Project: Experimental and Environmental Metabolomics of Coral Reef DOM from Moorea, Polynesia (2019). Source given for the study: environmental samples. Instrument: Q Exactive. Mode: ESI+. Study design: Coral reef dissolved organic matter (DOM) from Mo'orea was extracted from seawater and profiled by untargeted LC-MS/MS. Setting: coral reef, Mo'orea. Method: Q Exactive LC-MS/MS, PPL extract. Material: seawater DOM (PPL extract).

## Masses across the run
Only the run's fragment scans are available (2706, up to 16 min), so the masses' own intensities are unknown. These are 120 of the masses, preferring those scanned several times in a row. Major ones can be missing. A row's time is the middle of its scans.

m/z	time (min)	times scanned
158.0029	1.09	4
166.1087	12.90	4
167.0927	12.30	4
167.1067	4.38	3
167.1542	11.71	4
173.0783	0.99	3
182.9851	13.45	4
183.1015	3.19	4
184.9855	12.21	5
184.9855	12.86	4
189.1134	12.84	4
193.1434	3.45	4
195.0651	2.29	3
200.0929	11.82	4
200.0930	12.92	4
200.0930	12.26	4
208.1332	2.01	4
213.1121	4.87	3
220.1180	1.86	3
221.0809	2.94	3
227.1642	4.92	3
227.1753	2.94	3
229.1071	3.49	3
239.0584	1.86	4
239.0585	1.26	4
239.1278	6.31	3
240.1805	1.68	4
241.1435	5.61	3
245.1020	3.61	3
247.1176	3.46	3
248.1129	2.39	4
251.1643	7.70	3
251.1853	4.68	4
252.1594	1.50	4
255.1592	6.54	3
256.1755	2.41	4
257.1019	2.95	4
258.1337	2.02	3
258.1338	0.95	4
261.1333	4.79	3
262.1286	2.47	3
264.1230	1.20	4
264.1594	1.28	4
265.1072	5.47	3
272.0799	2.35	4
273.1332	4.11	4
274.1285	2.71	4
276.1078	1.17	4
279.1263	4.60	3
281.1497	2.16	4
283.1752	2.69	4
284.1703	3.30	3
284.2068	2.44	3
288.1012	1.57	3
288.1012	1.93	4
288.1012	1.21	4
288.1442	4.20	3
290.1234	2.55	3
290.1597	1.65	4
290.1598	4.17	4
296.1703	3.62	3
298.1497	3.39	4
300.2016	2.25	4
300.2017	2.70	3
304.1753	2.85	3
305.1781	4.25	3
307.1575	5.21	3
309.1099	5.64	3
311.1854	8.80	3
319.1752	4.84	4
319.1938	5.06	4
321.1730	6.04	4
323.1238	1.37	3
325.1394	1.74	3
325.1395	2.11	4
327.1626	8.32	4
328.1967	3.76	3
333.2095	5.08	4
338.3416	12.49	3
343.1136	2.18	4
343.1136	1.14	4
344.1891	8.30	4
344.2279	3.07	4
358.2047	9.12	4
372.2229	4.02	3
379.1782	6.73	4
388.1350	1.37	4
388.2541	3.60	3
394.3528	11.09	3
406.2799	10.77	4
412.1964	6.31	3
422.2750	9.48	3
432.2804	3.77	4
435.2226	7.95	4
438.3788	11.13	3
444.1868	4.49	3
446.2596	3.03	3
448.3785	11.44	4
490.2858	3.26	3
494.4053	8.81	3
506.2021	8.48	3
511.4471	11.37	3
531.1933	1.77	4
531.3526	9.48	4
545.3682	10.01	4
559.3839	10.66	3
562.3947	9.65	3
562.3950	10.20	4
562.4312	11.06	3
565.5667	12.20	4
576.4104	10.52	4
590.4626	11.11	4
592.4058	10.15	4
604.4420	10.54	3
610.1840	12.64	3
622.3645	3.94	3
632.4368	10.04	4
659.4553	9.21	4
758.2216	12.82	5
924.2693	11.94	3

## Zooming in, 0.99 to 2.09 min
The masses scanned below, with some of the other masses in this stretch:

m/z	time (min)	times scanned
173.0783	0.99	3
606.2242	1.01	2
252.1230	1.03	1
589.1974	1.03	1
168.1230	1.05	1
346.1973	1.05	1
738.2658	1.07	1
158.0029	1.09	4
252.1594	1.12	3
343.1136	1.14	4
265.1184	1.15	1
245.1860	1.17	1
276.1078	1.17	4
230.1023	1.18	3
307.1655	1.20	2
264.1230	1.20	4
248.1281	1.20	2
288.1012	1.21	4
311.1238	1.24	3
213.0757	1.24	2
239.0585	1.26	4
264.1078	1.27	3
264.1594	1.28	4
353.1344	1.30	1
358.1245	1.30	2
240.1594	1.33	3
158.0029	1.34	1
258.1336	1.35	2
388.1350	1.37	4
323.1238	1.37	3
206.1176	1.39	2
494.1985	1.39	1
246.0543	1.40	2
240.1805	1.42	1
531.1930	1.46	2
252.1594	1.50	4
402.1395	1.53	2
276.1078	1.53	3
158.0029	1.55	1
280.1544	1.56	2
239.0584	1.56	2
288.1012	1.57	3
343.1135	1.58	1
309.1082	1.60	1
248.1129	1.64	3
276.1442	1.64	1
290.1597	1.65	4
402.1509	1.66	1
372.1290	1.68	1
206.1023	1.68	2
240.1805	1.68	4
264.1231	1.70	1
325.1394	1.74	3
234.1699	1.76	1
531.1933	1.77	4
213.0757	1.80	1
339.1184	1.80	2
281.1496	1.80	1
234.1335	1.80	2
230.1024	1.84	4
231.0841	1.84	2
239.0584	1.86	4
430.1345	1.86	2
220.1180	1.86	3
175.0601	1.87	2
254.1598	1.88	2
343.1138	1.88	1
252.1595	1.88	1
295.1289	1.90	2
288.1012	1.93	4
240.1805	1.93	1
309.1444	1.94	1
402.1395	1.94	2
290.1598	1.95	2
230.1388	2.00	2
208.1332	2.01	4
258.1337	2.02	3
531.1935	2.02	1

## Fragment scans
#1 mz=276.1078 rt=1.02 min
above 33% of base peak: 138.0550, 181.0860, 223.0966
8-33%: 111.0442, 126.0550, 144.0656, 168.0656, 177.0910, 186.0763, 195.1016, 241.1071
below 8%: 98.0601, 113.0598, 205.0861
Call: Best ion formula, uncertain: C11H18NO7+. The call may need more than this one scan. (p = 0.59).
Chance of each structure for C11H19NO8 [M+H-H2O]+:
- N-Acetylmuramic Acid, CC(=O)NC1C(O)OC(CO)C(O)C1OC(C)C(=O)O (34%)
- CC(=O)N(C(=O)C(C)O)C1C(O)OC(CO)C(O)C1O (in silico) (3%)
- something else (63%)
Peak assignments:
- 98.0601: C5H8NO+
- 111.0442: C6H7O2+
- 113.0598: C6H9O2+
- 126.0550: C6H8NO2+
- 138.0550: C7H8NO2+
- 144.0656: C6H10NO3+
- 168.0656: C8H10NO3+
- 181.0860: C10H13O3+
- 186.0763: C8H12NO4+

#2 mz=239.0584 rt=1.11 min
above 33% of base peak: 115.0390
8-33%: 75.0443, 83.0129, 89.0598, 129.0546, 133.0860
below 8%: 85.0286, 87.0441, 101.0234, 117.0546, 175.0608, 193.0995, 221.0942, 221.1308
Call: Best ion formula, uncertain: C8H15O6S+. (p = 0.69).
Peak assignments:
- 75.0443: C3H7O2+
- 83.0129: C4H3O2+
- 89.0598: C4H9O2+
- 101.0234: C4H5O3+
- 115.0390: C5H7O3+
- 129.0546: C6H9O3+
- 133.0860: C6H13O3+
- 175.0608: C7H11O5+

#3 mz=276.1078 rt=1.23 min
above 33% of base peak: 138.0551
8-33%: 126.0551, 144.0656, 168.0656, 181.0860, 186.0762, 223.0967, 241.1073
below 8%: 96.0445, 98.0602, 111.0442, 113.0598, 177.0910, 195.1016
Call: [M+H-H2O]+ of C11H19NO8, probably N-Acetylmuramic Acid, CC(=O)NC1C(O)OC(CO)C(O)C1OC(C)C(=O)O. (p = 0.73). Class: Organooxygen compounds.
Chance of each structure:
- N-Acetylmuramic Acid, CC(=O)NC1C(O)OC(CO)C(O)C1OC(C)C(=O)O as [M+H-H2O]+ (73%)
- CC(O)=NC1C2OCC(O2)C(O)C1OC(C)C(=O)O as [M+H]+ (13%)
- something else (14%)
Peak assignments:
- 96.0445: C5H6NO+
- 98.0602: C5H8NO+
- 111.0442: C6H7O2+
- 113.0598: C6H9O2+
- 126.0551: C6H8NO2+
- 138.0551: C7H8NO2+
- 144.0656: C6H10NO3+
- 168.0656: C8H10NO3+
- 181.0860: C10H13O3+
- 186.0762: C8H12NO4+

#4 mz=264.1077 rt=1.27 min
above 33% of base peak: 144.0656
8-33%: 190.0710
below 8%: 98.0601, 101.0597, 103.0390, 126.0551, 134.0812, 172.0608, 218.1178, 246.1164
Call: C10H18NO7+; most likely C10H17NO7 as [M+H]+. No structure assigned. (p = 0.78).
Chance of each structure for C10H17NO7 [M+H]+:
- CC(O)C(NC(CCCC(=O)O)C(=O)O)C(=O)O (10%)
- 2-acetamido-5-(2,3-dihydroxypropoxy)-5-oxopentanoic acid, CC(=O)NC(CCC(=O)OCC(O)CO)C(=O)O (8%)
- something else (82%)
Peak assignments:
- 144.0656: C6H10NO3+
- 190.0710: C7H12NO5+

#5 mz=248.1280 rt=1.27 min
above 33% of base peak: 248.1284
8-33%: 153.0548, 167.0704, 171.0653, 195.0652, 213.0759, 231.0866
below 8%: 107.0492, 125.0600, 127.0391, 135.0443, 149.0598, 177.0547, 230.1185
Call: Best ion formula, uncertain: C14H18NO3+.

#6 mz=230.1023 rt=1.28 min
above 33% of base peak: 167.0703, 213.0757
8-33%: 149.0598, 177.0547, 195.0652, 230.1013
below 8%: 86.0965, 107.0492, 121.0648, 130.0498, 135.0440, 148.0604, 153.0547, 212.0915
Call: The ion is C10H16NO5+. (p = 1.00).
Peak assignments:
- 107.0492: C7H7O+
- 149.0598: C9H9O2+
- 153.0547: C8H9O3+
- 167.0703: C9H11O3+
- 177.0547: C10H9O3+
- 195.0652: C10H11O4+
- 213.0757: C10H13O5+
- 230.1013: precursor

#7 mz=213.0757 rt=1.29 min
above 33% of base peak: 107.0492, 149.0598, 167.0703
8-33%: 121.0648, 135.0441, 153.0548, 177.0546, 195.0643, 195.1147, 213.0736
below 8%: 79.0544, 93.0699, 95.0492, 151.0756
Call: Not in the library, but it fragments like Hydroxyphenyllactic acid (O=C(O)C(O)Cc1ccc(O)cc1) offset by +30.0106 = +CH2O. So [M+H]+ of C10H12O5. Treat the relationship as a lead only.
Peak assignments:
- 79.0544: C6H7+
- 93.0699: C7H9+
- 95.0492: C6H7O+
- 107.0492: C7H7O+
- 121.0648: C8H9O+
- 135.0441: C8H7O2+
- 149.0598: C9H9O2+
- 153.0548: C8H9O3+
- 167.0703: C9H11O3+
- 177.0546: C10H9O3+
- 195.0643: C10H11O4+
- 213.0736: precursor

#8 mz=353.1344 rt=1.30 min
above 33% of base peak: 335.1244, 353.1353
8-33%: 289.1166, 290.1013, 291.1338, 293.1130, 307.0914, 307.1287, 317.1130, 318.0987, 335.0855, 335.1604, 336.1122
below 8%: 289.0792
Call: Best ion formula, uncertain: C16H21N2O7+. (p = 0.85).
Peak assignments:
- 289.1166: C12H19NO7+•
- 291.1338: C15H19N2O4+
- 293.1130: C14H17N2O5+
- 307.1287: C15H19N2O5+
- 317.1130: C16H17N2O5+
- 335.1244: C16H19N2O6+
- 353.1353: precursor

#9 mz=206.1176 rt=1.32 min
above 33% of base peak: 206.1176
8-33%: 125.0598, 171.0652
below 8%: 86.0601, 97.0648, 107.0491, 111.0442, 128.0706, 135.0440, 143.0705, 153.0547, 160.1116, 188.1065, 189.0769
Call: The ion is C12H16NO2+. A better scan would help confirm this. (p = 0.97).
Peak assignments:
- 86.0601: C4H8NO+
- 97.0648: C6H9O+
- 107.0491: C7H7O+
- 111.0442: C6H7O2+
- 125.0598: C7H9O2+
- 128.0706: C6H10NO2+
- 135.0440: C8H7O2+
- 160.1116: C11H14N+
- 188.1065: C12H14NO+
- 206.1176: precursor

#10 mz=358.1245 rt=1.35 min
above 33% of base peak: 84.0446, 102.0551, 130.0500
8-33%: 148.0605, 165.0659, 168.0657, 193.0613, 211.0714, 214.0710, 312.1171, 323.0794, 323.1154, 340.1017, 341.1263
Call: C14H20N3O8+; most likely C14H19N3O8 as [M+H]+. No structure assigned. (p = 0.86). Class: Carboxylic acids and derivatives.
Peak assignments:
- 84.0446: C4H6NO+
- 102.0551: C4H8NO2+
- 130.0500: C5H8NO3+
- 148.0605: C5H10NO4+
- 165.0659: C8H9N2O2+
- 168.0657: C8H10NO3+
- 193.0613: C9H9N2O3+
- 211.0714: C9H11N2O4+
- 214.0710: C9H12NO5+

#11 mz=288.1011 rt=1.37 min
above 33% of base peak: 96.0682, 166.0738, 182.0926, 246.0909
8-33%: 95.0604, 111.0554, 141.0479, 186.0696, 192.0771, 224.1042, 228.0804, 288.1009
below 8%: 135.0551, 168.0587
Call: C11H18N3O4S+; most likely C11H17N3O4S as [M+H]+. No structure assigned. (p = 0.88). Class: Carboxylic acids and derivatives.
Peak assignments:
- 95.0604: C5H7N2+
- 111.0554: C5H7N2O+
- 135.0551: C7H7N2O+
- 141.0479: C6H9N2S+
- 166.0738: C8H10N2O2+•
- 168.0587: C7H10N3S+
- 182.0926: C8H12N3O2+
- 186.0696: C7H12N3OS+
- 192.0771: C9H10N3O2+
- 228.0804: C9H14N3O2S+
- 246.0909: C9H16N3O3S+
- 288.1009: precursor

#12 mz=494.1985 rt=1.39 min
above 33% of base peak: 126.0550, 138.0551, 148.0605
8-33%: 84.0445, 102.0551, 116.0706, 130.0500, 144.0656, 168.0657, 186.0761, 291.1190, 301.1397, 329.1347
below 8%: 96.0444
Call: Tentatively CC(=O)NC1C(O)OC(CO)C(O)C1OC(C)C(=O)NC(C)C(=O)NC(CCC(=O)O)C(=O)O or a related isomer (C19H31N3O12, [M+H]+). (p = 0.59).
Peak assignments:
- 84.0445: C4H6NO+
- 96.0444: C5H6NO+
- 102.0551: C4H8NO2+
- 116.0706: C5H10NO2+
- 126.0550: C6H8NO2+
- 130.0500: C5H8NO3+
- 138.0551: C7H8NO2+
- 144.0656: C6H10NO3+
- 148.0605: C5H10NO4+
- 168.0657: C8H10NO3+
- 186.0761: C8H12NO4+
- 291.1190: C11H19N2O7+
- 301.1397: C13H21N2O6+
- 329.1347: C14H21N2O7+

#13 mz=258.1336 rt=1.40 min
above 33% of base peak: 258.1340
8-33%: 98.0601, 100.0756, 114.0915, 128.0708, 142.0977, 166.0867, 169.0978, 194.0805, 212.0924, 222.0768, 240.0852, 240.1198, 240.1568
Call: Best ion formula, uncertain: C12H20NO5+. (p = 0.72).
Peak assignments:
- 98.0601: C5H8NO+
- 100.0756: C5H10NO+
- 114.0915: C6H12NO+
- 128.0708: C6H10NO2+
- 166.0867: C9H12NO2+
- 194.0805: C10H12NO3+
- 212.0924: C10H14NO4+
- 258.1340: precursor

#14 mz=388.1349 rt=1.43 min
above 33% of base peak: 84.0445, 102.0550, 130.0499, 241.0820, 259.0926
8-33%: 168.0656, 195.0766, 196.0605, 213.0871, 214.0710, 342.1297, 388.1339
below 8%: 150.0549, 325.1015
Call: C15H22N3O9+; most likely C15H21N3O9 as [M+H]+. No structure assigned. (p = 0.77). Class: Carboxylic acids and derivatives.
Peak assignments:
- 84.0445: C4H6NO+
- 102.0550: C4H8NO2+
- 130.0499: C5H8NO3+
- 150.0549: C8H8NO2+
- 168.0656: C8H10NO3+
- 195.0766: C9H11N2O3+
- 196.0605: C9H10NO4+
- 213.0871: C9H13N2O4+
- 214.0710: C9H12NO5+
- 241.0820: C10H13N2O5+
- 259.0926: C10H15N2O6+
- 342.1297: C14H20N3O7+
- 388.1339: precursor

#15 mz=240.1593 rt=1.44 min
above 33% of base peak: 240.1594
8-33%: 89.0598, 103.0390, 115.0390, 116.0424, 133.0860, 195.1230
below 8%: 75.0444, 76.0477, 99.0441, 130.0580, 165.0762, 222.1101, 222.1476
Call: Best ion formula, uncertain: C13H22NO3+. (p = 0.75).
Peak assignments:
- 75.0444: C3H7O2+
- 99.0441: C5H7O2+
- 103.0390: C4H7O3+
- 115.0390: C5H7O3+
- 240.1594: precursor

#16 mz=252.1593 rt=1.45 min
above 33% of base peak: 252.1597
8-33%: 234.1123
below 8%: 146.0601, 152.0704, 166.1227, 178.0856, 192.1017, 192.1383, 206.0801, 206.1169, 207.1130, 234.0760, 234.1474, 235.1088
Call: Best ion formula, uncertain: C14H22NO3+.

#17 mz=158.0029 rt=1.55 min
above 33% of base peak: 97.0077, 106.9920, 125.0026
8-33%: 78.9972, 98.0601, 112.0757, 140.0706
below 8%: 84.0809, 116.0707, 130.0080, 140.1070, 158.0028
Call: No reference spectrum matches. No confident formula.

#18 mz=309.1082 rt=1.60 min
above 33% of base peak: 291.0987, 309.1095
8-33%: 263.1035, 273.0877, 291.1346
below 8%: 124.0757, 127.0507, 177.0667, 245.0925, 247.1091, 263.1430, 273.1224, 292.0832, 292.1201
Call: C14H17N2O6+; most likely C14H16N2O6 as [M+H]+. No structure assigned. (p = 0.84).
Peak assignments:
- 124.0757: C7H10NO+
- 127.0507: C5H7N2O2+
- 177.0667: C9H9N2O2+
- 245.0925: C13H13N2O3+
- 263.1035: C13H15N2O4+
- 273.0877: C14H13N2O4+
- 291.0987: C14H15N2O5+
- 309.1095: precursor

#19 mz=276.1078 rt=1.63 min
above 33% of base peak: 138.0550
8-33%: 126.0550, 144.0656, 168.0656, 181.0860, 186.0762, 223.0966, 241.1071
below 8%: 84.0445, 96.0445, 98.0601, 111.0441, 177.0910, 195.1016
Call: [M+H-H2O]+ of C11H19NO8, probably N-Acetylmuramic Acid, CC(=O)NC1C(O)OC(CO)C(O)C1OC(C)C(=O)O. (p = 0.74). Class: Organooxygen compounds.
Chance of each structure:
- N-Acetylmuramic Acid, CC(=O)NC1C(O)OC(CO)C(O)C1OC(C)C(=O)O as [M+H-H2O]+ (74%)
- CC(O)=NC1C2OCC(O2)C(O)C1OC(C)C(=O)O as [M+H]+ (13%)
- something else (13%)
Peak assignments:
- 96.0445: C5H6NO+
- 98.0601: C5H8NO+
- 126.0550: C6H8NO2+
- 138.0550: C7H8NO2+
- 144.0656: C6H10NO3+
- 168.0656: C8H10NO3+
- 181.0860: C10H13O3+
- 186.0762: C8H12NO4+

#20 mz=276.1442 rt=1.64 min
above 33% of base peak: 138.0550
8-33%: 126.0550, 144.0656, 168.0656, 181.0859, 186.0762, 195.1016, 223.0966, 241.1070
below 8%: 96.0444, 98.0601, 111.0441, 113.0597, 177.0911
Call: Best ion formula, uncertain: C12H22NO6+. This ion alone may not settle the call. (p = 0.75).
Peak assignments:
- 96.0444: C5H6NO+
- 98.0601: C5H8NO+
- 111.0441: C6H7O2+
- 113.0597: C6H9O2+
- 126.0550: C6H8NO2+
- 138.0550: C7H8NO2+
- 144.0656: C6H10NO3+
- 177.0911: C11H13O2+
- 181.0859: C10H13O3+
- 186.0762: C8H12NO4+
- 195.1016: C11H15O3+
- 223.0966: C12H15O4+
- 241.1070: C12H17O5+

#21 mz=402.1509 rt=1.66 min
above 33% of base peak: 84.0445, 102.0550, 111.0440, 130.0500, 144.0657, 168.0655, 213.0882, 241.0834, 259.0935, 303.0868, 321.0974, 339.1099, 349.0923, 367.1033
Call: The ion is C16H24N3O9+. (p = 0.97). Class: Carboxylic acids and derivatives.
Peak assignments:
- 84.0445: C4H6NO+
- 102.0550: C4H8NO2+
- 111.0440: C6H7O2+
- 130.0500: C5H8NO3+
- 144.0657: C6H10NO3+
- 168.0655: C8H10NO3+
- 259.0935: C10H15N2O6+

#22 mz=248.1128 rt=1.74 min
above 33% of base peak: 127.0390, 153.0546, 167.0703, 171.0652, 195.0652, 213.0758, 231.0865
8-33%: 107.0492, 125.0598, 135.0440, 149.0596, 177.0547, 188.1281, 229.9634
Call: C10H18NO6+; most likely C10H14O6 as [M+NH4]+. No structure assigned. (p = 0.95).
Peak assignments:
- 107.0492: C7H7O+
- 125.0598: C7H9O2+
- 127.0390: C6H7O3+
- 135.0440: C8H7O2+
- 149.0596: C9H9O2+
- 153.0546: C8H9O3+
- 167.0703: C9H11O3+
- 171.0652: C8H11O4+
- 177.0547: C10H9O3+
- 195.0652: C10H11O4+
- 213.0758: C10H13O5+
- 231.0865: C10H15O6+

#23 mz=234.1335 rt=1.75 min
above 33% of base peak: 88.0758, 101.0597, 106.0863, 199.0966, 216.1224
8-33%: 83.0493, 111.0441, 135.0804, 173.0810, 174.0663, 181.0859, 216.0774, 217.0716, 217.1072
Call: The ion is C10H20NO5+. A better scan would help confirm this. (p = 0.98).
Peak assignments:
- 83.0493: C5H7O+
- 88.0758: C4H10NO+
- 101.0597: C5H9O2+
- 106.0863: C4H12NO2+
- 111.0441: C6H7O2+
- 135.0804: C9H11O+
- 173.0810: C8H13O4+
- 181.0859: C10H13O3+
- 199.0966: C10H15O4+
- 216.1224: C10H18NO4+
- 217.1072: C10H17O5+

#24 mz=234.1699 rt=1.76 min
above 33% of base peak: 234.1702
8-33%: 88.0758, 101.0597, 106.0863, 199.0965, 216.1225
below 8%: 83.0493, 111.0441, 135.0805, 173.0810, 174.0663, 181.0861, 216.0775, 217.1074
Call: Best ion formula, uncertain: C11H24NO4+. (p = 0.80).
Peak assignments:
- 83.0493: C5H7O+
- 88.0758: C4H10NO+
- 101.0597: C5H9O2+
- 106.0863: C4H12NO2+
- 111.0441: C6H7O2+
- 135.0805: C9H11O+
- 234.1702: precursor

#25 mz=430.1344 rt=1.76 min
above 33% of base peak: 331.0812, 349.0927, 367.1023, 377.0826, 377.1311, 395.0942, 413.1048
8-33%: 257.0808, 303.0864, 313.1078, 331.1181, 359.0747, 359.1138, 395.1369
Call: The ion is C18H24NO11+. (p = 0.99).
Peak assignments:
- 257.0808: C15H13O4+
- 303.0864: C16H15O6+
- 331.0812: C17H15O7+
- 349.0927: C17H17O8+
- 367.1023: C17H19O9+
- 377.1311: C15H23NO10+•

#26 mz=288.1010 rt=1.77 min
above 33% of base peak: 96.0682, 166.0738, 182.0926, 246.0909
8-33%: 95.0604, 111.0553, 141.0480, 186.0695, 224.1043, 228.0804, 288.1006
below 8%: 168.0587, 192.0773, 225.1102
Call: C11H18N3O4S+; most likely C11H17N3O4S as [M+H]+. No structure assigned. (p = 0.88). Class: Carboxylic acids and derivatives.
Peak assignments:
- 95.0604: C5H7N2+
- 111.0553: C5H7N2O+
- 141.0480: C6H9N2S+
- 166.0738: C8H10N2O2+•
- 168.0587: C7H10N3S+
- 182.0926: C8H12N3O2+
- 186.0695: C7H12N3OS+
- 192.0773: C9H10N3O2+
- 228.0804: C9H14N3O2S+
- 246.0909: C9H16N3O3S+
- 288.1006: precursor

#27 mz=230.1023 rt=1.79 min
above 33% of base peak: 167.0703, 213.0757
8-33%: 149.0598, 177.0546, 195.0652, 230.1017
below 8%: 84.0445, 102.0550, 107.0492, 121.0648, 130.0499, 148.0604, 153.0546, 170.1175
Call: The ion is C10H16NO5+. (p = 1.00).
Peak assignments:
- 107.0492: C7H7O+
- 130.0499: C5H8NO3+
- 148.0604: C5H10NO4+
- 149.0598: C9H9O2+
- 153.0546: C8H9O3+
- 167.0703: C9H11O3+
- 177.0546: C10H9O3+
- 195.0652: C10H11O4+
- 213.0757: C10H13O5+
- 230.1017: precursor

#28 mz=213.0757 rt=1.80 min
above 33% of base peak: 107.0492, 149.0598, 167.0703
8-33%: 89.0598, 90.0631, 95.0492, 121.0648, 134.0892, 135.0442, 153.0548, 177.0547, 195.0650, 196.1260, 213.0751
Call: The ion is C10H13O5+. (p = 1.00).
Peak assignments:
- 89.0598: C4H9O2+
- 95.0492: C6H7O+
- 107.0492: C7H7O+
- 121.0648: C8H9O+
- 135.0442: C8H7O2+
- 149.0598: C9H9O2+
- 153.0548: C8H9O3+
- 167.0703: C9H11O3+
- 177.0547: C10H9O3+
- 195.0650: C10H11O4+
- 213.0751: precursor

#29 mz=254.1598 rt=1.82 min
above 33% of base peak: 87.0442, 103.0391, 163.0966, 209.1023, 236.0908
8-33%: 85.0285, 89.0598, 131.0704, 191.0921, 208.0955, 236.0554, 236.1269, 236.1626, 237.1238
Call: C10H24NO6+; most likely C10H20O6 as [M+NH4]+. No structure assigned. (p = 0.76).
Peak assignments:
- 85.0285: C4H5O2+
- 87.0442: C4H7O2+
- 89.0598: C4H9O2+
- 103.0391: C4H7O3+
- 131.0704: C6H11O3+
- 163.0966: C7H15O4+
- 191.0921: C8H15O5+
- 209.1023: C8H17O6+

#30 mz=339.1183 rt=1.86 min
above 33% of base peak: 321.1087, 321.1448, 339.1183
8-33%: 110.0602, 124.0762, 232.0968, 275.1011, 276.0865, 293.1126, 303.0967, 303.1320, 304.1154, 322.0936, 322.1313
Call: C15H19N2O7+; most likely C15H18N2O7 as [M+H]+. No structure assigned. (p = 0.85).
Peak assignments:
- 110.0602: C6H8NO+
- 124.0762: C7H10NO+
- 232.0968: C13H14NO3+
- 275.1011: C11H17NO7+•
- 276.0865: C14H14NO5+
- 293.1126: C14H17N2O5+
- 321.1087: C15H17N2O6+
- 339.1183: precursor

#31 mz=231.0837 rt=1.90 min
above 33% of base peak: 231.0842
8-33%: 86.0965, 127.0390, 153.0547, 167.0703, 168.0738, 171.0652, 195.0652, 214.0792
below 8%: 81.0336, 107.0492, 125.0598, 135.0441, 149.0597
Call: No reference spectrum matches. No confident formula. Low-mass fragments fit 107.0492 C7H7O+, 81.0336 C5H5O+.

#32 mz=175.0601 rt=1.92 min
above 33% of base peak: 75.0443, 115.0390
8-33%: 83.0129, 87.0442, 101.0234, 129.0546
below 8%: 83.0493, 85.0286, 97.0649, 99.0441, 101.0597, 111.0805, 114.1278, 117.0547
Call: The ion is C7H11O5+. (p = 1.00).
Peak assignments:
- 75.0443: C3H7O2+
- 83.0129: C4H3O2+
- 87.0442: C4H7O2+
- 101.0234: C4H5O3+
- 115.0390: C5H7O3+
- 129.0546: C6H9O3+

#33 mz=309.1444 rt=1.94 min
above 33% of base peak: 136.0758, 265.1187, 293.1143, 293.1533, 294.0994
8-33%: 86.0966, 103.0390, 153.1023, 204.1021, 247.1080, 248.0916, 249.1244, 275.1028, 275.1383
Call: The ion is C15H21N2O5+. A better scan would help confirm this. (p = 0.96).
Peak assignments:
- 86.0966: C5H12N+
- 103.0390: C4H7O3+
- 136.0758: C8H10NO+
- 153.1023: C8H13N2O+
- 204.1021: C12H14NO2+
- 247.1080: C13H15N2O3+
- 248.0916: C13H14NO4+
- 249.1244: C13H17N2O3+
- 265.1187: C13H17N2O4+
- 275.1028: C14H15N2O4+
- 293.1143: C14H17N2O5+

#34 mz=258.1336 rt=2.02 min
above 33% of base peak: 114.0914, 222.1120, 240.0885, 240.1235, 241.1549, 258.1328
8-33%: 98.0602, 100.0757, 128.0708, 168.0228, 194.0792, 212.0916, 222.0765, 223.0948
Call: Best ion formula, uncertain: C12H20NO5+. (p = 0.84).
Peak assignments:
- 98.0602: C5H8NO+
- 100.0757: C5H10NO+
- 114.0914: C6H12NO+
- 128.0708: C6H10NO2+
- 212.0916: C10H14NO4+
- 222.1120: C12H16NO3+
- 240.1235: C12H18NO4+
- 258.1328: precursor

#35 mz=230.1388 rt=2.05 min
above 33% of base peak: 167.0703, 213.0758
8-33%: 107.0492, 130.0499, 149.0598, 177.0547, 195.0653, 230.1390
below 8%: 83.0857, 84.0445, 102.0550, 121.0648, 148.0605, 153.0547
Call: The ion is C11H20NO4+. Some main peaks are unassigned, so the spectrum may be mixed.

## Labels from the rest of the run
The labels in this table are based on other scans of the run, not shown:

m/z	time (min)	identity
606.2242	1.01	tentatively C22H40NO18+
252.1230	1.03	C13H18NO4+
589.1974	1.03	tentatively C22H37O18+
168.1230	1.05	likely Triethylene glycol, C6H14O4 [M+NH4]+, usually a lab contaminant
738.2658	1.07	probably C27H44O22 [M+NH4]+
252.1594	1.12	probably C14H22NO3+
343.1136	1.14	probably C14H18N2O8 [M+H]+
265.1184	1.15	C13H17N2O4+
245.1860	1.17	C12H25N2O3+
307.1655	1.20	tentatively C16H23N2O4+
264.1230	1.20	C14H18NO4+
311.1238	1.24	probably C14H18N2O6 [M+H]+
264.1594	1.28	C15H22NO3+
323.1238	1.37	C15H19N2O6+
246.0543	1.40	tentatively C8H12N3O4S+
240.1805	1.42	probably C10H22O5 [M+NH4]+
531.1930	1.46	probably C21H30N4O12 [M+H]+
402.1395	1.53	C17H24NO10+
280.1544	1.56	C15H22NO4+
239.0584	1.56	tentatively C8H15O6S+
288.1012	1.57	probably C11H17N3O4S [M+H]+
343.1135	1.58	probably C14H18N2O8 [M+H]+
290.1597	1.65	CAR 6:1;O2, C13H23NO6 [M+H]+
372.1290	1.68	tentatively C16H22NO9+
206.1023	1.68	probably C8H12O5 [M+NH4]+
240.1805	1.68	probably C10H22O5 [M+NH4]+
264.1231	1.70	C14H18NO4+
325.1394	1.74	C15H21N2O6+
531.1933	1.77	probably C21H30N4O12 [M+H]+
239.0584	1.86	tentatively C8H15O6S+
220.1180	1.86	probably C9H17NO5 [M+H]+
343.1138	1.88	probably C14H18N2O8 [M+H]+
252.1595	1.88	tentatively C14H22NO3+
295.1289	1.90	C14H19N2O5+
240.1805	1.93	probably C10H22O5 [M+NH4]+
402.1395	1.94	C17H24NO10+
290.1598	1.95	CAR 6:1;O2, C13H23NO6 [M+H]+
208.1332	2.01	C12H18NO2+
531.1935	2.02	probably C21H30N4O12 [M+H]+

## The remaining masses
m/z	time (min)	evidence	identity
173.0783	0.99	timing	probably [M+Na]+ of the molecule that gives 168.1230 (likely Triethylene glycol), usually a lab contaminant
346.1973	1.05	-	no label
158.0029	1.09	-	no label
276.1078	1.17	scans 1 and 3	likely N-Acetylmuramic Acid, C11H19NO8 [M+H-H2O]+
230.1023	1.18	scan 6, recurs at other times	C10H16NO5+ (perhaps background, or a peak's tail)
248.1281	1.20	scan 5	tentatively C14H18NO3+
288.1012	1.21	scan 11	probably C11H17N3O4S [M+H]+
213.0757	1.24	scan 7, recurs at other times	probably C10H12O5 [M+H]+ (perhaps background, or a peak's tail)
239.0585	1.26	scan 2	tentatively C8H15O6S+
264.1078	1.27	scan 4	probably C10H17NO7 [M+H]+
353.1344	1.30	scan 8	tentatively C16H21N2O7+
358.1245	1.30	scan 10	probably C14H19N3O8 [M+H]+
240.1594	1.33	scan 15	tentatively C13H22NO3+
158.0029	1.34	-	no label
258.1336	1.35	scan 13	tentatively C12H20NO5+
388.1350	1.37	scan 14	probably C15H21N3O9 [M+H]+
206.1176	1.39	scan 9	probably C12H16NO2+
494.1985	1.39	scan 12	tentatively CC(=O)NC1C(O)OC(CO)C(O)C1OC(C)C(=O)NC(C)C(=O)NC(CCC(=O)O)C(=O)O or an isomer, C19H31N3O12 [M+H]+
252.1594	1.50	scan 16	tentatively C14H22NO3+
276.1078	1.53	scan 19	likely N-Acetylmuramic Acid, C11H19NO8 [M+H-H2O]+
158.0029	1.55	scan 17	no label
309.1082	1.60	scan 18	probably C14H16N2O6 [M+H]+
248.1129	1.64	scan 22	probably C10H14O6 [M+NH4]+
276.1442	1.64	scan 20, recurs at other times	tentatively C12H22NO6+ (perhaps background, or a peak's tail)
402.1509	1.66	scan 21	C16H24N3O9+
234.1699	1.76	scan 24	tentatively C11H24NO4+
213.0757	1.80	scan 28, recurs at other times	C10H13O5+ (perhaps background, or a peak's tail)
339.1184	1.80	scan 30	probably C15H18N2O7 [M+H]+
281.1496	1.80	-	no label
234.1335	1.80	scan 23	probably C10H20NO5+
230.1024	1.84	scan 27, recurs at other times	C10H16NO5+ (perhaps background, or a peak's tail)
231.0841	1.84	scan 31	no label
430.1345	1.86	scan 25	C18H24NO11+
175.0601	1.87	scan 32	C7H11O5+
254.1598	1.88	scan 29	probably C10H20O6 [M+NH4]+
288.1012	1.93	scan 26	probably C11H17N3O4S [M+H]+
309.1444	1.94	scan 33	probably C15H21N2O5+
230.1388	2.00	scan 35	probably C11H20NO4+ (the spectrum may be mixed)
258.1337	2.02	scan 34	tentatively C12H20NO5+

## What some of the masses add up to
- At 1.05 min, 2 masses probably come from one molecule, likely Triethylene glycol (C6H14O4), usually a lab contaminant: 168.1230 [M+NH4]+ and 173.0783 [M+Na]+.